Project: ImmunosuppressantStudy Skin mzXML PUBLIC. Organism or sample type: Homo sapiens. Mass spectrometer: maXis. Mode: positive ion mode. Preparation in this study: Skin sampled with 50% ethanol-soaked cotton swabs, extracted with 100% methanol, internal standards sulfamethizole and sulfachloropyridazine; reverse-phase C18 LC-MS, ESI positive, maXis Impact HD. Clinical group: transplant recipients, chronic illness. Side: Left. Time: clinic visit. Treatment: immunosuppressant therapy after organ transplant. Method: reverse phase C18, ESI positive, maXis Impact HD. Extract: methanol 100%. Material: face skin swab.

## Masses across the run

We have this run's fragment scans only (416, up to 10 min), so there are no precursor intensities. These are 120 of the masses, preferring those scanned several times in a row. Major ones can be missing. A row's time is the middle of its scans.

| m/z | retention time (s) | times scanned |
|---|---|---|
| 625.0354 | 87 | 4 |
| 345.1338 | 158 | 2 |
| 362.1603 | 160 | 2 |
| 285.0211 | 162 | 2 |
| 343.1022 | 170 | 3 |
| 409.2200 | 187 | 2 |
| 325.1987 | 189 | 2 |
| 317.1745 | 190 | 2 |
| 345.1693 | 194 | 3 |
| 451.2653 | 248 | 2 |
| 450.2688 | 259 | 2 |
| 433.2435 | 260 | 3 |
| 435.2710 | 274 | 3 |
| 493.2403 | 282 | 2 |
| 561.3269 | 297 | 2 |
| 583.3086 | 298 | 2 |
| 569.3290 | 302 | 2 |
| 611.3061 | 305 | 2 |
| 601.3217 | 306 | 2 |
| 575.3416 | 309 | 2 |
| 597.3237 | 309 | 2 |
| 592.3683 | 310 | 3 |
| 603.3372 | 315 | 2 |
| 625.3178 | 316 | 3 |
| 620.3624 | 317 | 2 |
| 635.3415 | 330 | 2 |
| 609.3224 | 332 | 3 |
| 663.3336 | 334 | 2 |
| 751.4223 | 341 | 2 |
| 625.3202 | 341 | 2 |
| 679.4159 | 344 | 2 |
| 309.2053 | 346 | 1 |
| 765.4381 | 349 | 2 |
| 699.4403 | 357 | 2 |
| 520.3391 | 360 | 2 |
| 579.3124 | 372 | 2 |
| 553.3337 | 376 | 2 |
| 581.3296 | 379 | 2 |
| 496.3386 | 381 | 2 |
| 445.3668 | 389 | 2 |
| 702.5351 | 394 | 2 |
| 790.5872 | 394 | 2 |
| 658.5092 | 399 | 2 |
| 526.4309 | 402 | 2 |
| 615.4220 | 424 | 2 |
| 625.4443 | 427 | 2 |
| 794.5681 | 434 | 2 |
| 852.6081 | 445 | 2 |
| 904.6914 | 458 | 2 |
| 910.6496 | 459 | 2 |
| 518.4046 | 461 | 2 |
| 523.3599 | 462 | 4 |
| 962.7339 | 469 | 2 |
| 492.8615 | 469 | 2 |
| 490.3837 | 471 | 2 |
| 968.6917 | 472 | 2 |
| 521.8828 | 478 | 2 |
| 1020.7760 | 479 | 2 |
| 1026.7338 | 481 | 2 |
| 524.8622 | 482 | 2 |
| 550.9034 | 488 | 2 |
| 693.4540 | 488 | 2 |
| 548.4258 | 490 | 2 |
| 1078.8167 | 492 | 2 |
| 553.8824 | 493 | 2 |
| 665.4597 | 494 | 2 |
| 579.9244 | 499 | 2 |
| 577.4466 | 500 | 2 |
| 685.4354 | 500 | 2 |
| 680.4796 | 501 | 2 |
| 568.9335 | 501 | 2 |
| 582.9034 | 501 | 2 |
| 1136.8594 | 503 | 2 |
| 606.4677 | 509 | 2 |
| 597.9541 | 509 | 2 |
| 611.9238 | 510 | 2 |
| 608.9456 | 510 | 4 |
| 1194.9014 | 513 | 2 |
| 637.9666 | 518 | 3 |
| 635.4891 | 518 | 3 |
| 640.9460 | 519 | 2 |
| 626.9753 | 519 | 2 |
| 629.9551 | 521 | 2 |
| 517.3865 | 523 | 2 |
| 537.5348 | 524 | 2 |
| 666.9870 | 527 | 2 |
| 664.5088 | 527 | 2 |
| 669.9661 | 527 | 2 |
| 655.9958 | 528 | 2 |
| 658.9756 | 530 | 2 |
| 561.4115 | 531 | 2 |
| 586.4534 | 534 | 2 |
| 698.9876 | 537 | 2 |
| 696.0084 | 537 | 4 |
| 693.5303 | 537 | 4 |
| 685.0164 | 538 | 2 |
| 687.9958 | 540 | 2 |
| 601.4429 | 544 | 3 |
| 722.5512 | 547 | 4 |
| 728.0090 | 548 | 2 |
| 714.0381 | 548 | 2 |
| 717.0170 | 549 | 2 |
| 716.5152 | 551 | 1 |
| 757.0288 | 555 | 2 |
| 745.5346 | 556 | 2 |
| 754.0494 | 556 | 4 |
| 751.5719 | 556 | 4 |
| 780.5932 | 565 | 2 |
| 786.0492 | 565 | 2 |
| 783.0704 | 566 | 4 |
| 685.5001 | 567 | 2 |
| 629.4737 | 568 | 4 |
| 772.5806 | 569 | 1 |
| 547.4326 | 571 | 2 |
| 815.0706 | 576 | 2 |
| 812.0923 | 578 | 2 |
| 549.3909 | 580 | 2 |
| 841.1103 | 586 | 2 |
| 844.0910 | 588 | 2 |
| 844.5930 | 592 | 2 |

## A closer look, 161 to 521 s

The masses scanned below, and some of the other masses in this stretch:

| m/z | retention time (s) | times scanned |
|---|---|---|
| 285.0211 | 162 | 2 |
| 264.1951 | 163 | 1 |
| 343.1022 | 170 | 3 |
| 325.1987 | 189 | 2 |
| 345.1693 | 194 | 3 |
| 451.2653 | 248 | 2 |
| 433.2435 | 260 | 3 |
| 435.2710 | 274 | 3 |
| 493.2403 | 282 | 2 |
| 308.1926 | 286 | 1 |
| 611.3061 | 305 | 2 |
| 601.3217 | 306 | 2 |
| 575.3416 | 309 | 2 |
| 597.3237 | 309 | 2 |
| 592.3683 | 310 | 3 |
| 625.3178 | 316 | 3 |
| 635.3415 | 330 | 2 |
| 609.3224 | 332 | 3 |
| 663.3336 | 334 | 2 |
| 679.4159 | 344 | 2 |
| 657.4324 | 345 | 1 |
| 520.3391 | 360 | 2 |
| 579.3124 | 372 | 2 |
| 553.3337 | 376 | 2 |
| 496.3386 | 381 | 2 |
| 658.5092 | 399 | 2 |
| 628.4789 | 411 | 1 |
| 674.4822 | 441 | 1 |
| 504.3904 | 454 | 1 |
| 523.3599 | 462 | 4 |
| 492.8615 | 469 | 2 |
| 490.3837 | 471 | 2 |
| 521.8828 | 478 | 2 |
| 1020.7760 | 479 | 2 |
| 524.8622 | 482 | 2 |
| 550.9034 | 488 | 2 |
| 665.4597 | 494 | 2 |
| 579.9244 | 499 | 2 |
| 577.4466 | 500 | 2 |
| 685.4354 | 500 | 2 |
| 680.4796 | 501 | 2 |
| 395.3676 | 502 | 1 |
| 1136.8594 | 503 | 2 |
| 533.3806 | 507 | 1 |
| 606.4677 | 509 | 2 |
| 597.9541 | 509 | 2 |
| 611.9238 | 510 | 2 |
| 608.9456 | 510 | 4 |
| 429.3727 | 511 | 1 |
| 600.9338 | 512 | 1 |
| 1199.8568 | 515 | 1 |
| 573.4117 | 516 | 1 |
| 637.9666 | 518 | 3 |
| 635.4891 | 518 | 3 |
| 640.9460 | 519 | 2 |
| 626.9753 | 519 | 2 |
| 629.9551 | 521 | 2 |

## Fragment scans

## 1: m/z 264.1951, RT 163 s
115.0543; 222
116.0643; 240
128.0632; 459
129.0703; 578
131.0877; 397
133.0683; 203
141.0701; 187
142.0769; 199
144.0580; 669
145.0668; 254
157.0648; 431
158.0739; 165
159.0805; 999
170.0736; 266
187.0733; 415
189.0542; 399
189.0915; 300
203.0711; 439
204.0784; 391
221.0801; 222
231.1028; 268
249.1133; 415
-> Ion formula C16H26NO2+; adduct and structure open. A better scan would help confirm this. Some main peaks are unassigned, so the spectrum may be mixed.

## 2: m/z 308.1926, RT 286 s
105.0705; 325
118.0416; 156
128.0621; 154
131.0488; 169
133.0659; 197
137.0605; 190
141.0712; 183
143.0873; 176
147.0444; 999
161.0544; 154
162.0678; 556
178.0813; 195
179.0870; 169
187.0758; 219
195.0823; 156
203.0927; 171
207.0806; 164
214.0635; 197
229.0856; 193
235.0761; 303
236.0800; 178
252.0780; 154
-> Small ions: 105.0705 C8H9+.

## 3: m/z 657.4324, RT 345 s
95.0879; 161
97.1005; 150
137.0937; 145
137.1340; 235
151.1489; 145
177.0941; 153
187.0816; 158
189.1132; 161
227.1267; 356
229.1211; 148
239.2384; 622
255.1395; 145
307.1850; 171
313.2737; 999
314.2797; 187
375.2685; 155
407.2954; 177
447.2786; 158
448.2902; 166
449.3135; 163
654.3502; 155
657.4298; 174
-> Small ions: 151.1489 C11H19+, 97.1005 C7H13+.

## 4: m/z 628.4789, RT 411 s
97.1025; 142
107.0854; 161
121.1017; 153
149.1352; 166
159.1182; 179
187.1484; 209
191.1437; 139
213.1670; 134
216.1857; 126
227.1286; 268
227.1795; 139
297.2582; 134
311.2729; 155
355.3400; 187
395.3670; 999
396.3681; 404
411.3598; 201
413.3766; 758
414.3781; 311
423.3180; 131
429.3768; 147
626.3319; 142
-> Small ions: 121.1017 C9H13+, 107.0854 C8H11+.

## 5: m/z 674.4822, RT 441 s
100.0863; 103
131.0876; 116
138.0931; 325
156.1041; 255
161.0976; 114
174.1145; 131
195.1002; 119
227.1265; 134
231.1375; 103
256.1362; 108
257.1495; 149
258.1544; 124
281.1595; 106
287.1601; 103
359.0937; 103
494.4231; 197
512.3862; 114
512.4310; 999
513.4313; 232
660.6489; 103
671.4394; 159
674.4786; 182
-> Tentatively the lipid HexCer 30:2;O4 (C36H67NO10, [M+H]+).

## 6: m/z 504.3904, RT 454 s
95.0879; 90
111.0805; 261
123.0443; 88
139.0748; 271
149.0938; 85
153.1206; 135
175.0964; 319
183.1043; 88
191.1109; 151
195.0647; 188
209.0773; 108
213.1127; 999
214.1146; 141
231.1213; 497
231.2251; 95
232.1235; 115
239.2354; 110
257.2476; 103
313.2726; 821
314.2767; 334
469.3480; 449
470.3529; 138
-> Ion formula probably C27H54NO7+. Confidence 0.73.
Fragment ions:
313.2726 C19H37O3+ (C8H17NO4 lost)
257.2476 C16H33O2+
231.1213 C11H19O5+
213.1127 C11H17O4+
195.0647 C10H11O4+
175.0964 C8H15O4+
139.0748 C8H11O2+
123.0443 C7H7O2+
111.0805 C7H11O+

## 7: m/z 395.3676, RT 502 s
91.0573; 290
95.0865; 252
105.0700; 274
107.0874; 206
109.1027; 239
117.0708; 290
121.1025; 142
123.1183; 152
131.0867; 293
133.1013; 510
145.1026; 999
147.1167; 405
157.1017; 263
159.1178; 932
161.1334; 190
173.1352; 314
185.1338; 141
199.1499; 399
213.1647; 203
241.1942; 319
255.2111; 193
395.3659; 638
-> Ion formula probably C29H47+. Confidence 0.88.
Structure candidates, most likely first:
0.19 Ikshusterol, CCC(CCC(C)C1CCC2C3C(O)C=C4CC(O)CCC4(C)C3CCC12C)C(C)C as [M+H-2H2O]+
0.04 Stigmast-4-ene-3,6-diol, CCC(CCC(C)C1CCC2C3CC(O)C4=CC(O)CCC4(C)C3CCC12C)C(C)C as [M+H-2H2O]+
0.04 CCC(CCC(C)C1CCC2C3C=CC4=CC=CCC4(C)C3CCC12C)C(C)C as [M+H]+
0.73 none of these
Fragment ions:
395.3659 precursor
255.2111 C19H27+ (C10H20 lost)
241.1942 C18H25+ (C11H22 lost)
213.1647 C16H21+ (C13H26 lost)
161.1334 C12H17+
159.1178 C12H15+
157.1017 C12H13+
147.1167 C11H15+
133.1013 C10H13+
117.0708 C9H9+
105.0700 C8H9+
95.0865 C7H11+

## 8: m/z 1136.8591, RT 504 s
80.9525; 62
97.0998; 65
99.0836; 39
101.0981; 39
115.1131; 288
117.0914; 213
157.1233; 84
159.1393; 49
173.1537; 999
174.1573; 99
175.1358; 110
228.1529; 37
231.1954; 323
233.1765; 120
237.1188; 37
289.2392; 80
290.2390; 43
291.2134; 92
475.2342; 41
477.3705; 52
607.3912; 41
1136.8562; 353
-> Small ions: 157.1233 C9H17O2+, 117.0914 C6H13O2+.

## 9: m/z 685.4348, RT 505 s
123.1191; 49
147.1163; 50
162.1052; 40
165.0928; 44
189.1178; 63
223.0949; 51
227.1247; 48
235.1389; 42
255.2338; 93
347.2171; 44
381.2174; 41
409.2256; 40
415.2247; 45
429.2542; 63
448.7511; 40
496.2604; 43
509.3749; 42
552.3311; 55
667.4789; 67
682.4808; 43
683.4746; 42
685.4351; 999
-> Ion formula C42H63NaO4P+; adduct and structure open. This ion alone may not settle the call.

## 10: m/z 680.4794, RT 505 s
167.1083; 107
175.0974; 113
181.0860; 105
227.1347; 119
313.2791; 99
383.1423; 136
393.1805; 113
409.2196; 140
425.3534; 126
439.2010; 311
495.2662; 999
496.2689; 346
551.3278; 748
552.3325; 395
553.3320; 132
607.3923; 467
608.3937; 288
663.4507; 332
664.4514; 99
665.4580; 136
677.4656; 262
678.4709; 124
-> Likely Tris(2,4-di-tert-butylphenyl)phosphate, CC(C)(C)c1ccc(OP(=O)(Oc2ccc(C(C)(C)C)cc2C(C)(C)C)Oc2ccc(C(C)(C)C)cc2C(C)(C)C)c(C(C)(C)C)c1 (C42H63O4P, [M+NH4]+). Confidence 0.76.
Structure candidates for C42H63O4P [M+NH4]+, most likely first:
0.76 Tris(2,4-di-tert-butylphenyl)phosphate, CC(C)(C)c1ccc(OP(=O)(Oc2ccc(C(C)(C)C)cc2C(C)(C)C)Oc2ccc(C(C)(C)C)cc2C(C)(C)C)c(C(C)(C)C)c1
0.24 none of these
Fragment ions:
665.4580 C41H64NO4P+•
663.4507 C42H64O4P+ (NH3 lost)
607.3923 C38H56O4P+ (C4H11N lost)
551.3278 C34H48O4P+ (C8H19N lost)
495.2662 C30H40O4P+ (C12H27N lost)
439.2010 C26H32O4P+
383.1423 C22H24O4P+

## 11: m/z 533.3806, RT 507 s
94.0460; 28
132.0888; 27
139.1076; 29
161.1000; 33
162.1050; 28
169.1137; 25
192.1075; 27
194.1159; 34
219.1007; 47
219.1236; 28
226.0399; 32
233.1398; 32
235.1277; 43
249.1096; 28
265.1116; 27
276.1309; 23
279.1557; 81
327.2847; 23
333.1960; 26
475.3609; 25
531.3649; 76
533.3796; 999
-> Ion formula probably C30H54NaO6+. This ion alone may not settle the call.

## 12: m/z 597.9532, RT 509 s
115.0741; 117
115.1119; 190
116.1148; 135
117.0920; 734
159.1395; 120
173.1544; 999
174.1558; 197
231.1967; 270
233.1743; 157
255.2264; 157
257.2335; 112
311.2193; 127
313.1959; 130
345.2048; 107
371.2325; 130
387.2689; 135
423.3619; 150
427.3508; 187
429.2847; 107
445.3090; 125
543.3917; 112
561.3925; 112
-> Small ions: 173.1544 C10H21O2+, 117.0920 C6H13O2+.

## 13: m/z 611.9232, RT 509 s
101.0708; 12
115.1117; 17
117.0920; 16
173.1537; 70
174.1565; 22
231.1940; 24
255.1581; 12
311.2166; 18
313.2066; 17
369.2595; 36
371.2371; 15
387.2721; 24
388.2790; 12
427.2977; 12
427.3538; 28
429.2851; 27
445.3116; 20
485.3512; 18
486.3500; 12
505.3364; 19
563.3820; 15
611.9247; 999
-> Small ions: 117.0920 C6H13O2+, 101.0708 C4H9N2O+.

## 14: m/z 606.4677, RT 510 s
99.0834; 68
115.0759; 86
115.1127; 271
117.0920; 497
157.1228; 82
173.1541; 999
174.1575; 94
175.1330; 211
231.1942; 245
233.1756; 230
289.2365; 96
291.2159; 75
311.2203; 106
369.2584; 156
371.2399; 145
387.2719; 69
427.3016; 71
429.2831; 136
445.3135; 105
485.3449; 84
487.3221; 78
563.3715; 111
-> Small ions: 173.1541 C10H21O2+, 157.1228 C9H17O2+, 117.0920 C6H13O2+, 115.1127 C7H15O+, 115.0759 C6H11O2+.

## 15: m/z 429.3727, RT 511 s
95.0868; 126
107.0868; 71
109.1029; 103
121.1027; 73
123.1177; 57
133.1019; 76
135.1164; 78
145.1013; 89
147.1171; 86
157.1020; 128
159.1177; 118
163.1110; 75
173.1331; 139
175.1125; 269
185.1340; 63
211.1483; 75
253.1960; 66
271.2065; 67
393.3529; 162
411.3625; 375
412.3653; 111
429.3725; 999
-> [M+H]+ of C29H48O2; a weak lead is CCC(CCC(C)C1CCC2C3C(=O)C=C4CC(O)CCC4(C)C3CCC12C)C(C)C or something close to it. Confidence 0.51.
Structure candidates for C29H48O2 [M+H]+, most likely first:
0.35 CCC(CCC(C)C1CCC2C3C(=O)C=C4CC(O)CCC4(C)C3CCC12C)C(C)C
0.07 CCC(CCC(C)C1CCC2C3C(C=O)=C4CC(O)CCC4(C)C3CCC12C)C(C)C
0.05 Stigmastane-3,6-dione, CCC(CCC(C)C1CCC2C3CC(=O)C4CC(=O)CCC4(C)C3CCC12C)C(C)C
0.53 none of these
Fragment ions:
429.3725 precursor
411.3625 C29H47O+ (H2O lost)
393.3529 C29H45+ (2 H2O lost)
271.2065 C19H27O+ (C10H22O lost)
211.1483 C16H19+
175.1125 C12H15O+
173.1331 C13H17+
163.1110 C11H15O+
159.1177 C12H15+
157.1020 C12H13+
147.1171 C11H15+
145.1013 C11H13+
135.1164 C10H15+
133.1019 C10H13+
123.1177 C9H15+

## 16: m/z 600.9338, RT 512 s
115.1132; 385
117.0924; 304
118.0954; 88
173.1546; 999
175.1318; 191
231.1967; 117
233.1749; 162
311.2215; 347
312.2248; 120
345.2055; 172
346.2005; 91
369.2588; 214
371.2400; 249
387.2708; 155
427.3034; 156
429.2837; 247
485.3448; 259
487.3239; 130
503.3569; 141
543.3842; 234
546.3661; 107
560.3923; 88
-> Small ions: 173.1546 C10H21O2+.

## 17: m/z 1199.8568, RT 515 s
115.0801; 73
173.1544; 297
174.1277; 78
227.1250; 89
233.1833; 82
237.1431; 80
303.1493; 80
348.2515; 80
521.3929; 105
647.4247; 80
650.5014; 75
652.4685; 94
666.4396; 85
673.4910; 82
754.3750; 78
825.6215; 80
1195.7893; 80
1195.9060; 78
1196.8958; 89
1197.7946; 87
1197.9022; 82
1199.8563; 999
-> Small ions: 174.1277 C12H16N+, 173.1544 C10H21O2+.

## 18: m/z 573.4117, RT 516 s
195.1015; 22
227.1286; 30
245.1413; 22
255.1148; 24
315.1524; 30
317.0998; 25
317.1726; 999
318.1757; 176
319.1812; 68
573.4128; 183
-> C33H58NaO6+; most likely C33H58O6 as [M+Na]+. No structure assigned. Confidence 0.87.
Fragment ions:
573.4128 precursor
317.1726 C17H26NaO4+

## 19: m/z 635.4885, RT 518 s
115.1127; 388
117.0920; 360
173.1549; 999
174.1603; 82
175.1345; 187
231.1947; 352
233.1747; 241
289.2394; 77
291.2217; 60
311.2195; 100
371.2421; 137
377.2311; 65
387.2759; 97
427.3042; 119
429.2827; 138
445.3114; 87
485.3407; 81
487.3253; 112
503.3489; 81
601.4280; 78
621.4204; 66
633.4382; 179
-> Ion formula probably C38H67O7+. A better scan would help confirm this. Confidence 0.84.
Fragment ions:
429.2827 C23H41O7+
427.3042 C24H43O6+
387.2759 C21H39O6+
377.2311 C22H33O5+
371.2421 C20H35O6+
233.1747 C12H25O4+
231.1947 C13H27O3+
117.0920 C6H13O2+
115.1127 C7H15O+

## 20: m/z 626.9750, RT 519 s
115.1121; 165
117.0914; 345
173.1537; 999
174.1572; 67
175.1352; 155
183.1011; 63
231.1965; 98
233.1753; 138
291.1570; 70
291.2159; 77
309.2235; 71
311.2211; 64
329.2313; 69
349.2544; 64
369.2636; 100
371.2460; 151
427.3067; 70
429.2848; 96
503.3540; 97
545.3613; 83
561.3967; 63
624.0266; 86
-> Small ions: 117.0914 C6H13O2+, 115.1121 C7H15O+.

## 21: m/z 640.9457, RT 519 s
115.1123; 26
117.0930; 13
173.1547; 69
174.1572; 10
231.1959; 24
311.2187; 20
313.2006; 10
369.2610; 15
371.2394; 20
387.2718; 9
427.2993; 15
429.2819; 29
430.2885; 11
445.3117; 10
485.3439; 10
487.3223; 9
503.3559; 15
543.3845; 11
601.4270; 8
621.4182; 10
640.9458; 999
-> Small ions: 173.1547 C10H21O2+, 115.1123 C7H15O+.

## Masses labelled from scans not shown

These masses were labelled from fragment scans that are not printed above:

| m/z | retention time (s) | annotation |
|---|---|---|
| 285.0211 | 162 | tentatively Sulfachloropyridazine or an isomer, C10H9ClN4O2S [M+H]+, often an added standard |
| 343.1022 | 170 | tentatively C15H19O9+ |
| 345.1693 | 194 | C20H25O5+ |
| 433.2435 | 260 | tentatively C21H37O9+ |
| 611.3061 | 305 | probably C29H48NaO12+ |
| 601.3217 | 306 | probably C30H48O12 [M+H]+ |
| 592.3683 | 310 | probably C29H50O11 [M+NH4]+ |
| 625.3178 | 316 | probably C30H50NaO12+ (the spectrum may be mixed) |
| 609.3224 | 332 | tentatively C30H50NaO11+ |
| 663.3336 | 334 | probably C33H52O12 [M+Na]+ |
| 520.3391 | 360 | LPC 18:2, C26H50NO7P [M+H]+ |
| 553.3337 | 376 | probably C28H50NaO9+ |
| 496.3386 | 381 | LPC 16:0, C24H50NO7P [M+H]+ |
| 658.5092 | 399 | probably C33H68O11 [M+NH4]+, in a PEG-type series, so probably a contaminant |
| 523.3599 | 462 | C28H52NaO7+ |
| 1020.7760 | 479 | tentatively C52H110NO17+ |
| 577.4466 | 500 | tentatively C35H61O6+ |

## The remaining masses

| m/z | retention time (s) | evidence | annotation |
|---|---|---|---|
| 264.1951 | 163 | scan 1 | probably C16H26NO2+ (the spectrum may be mixed) |
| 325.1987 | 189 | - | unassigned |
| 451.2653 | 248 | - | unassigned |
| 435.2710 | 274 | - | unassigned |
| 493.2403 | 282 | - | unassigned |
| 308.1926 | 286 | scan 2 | unassigned |
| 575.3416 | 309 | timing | probably [M+H]+ of the molecule that gives 592.3683 (C29H50O11) |
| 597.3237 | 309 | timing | probably [M+Na]+ of the molecule that gives 592.3683 (C29H50O11) |
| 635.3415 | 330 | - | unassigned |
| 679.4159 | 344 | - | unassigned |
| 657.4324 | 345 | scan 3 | unassigned |
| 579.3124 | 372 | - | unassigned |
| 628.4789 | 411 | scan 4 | unassigned |
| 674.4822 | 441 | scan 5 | tentatively HexCer 30:2;O4, C36H67NO10 [M+H]+ |
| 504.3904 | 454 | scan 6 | tentatively C27H54NO7+ |
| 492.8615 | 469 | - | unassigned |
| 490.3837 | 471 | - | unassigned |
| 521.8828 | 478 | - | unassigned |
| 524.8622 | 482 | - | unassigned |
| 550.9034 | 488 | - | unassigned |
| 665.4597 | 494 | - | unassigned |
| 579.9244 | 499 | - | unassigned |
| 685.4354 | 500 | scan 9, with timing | probably [M+Na]+ of the molecule that gives 680.4796 (likely Tris(2,4-di-tert-butylphenyl)phosphate), usually a lab contaminant |
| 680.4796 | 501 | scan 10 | likely Tris(2,4-di-tert-butylphenyl)phosphate, C42H63O4P [M+NH4]+, usually a lab contaminant |
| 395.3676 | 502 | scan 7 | tentatively C29H47+ |
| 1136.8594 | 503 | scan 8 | unassigned |
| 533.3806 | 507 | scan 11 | tentatively C30H54NaO6+ |
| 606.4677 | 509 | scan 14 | unassigned |
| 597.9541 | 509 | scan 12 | unassigned |
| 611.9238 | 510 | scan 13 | unassigned |
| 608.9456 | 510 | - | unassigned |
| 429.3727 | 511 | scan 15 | tentatively CCC(CCC(C)C1CCC2C3C(=O)C=C4CC(O)CCC4(C)C3CCC12C)C(C)C or an isomer, C29H48O2 [M+H]+ |
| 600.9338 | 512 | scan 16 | unassigned |
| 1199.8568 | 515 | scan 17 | unassigned |
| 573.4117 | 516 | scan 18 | probably C33H58O6 [M+Na]+ |
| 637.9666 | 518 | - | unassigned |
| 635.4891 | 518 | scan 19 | tentatively C38H67O7+ |
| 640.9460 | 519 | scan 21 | unassigned |
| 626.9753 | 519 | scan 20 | unassigned |
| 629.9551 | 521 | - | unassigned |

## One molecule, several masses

- At 310 s, 3 masses probably come from one molecule, C29H50O11: 592.3683 [M+NH4]+, 575.3416 [M+H]+ and 597.3237 [M+Na]+.
- At 501 s, 2 masses probably come from one molecule, likely Tris(2,4-di-tert-butylphenyl)phosphate (C42H63O4P), usually a lab contaminant: 680.4796 [M+NH4]+ and 685.4354 [M+Na]+.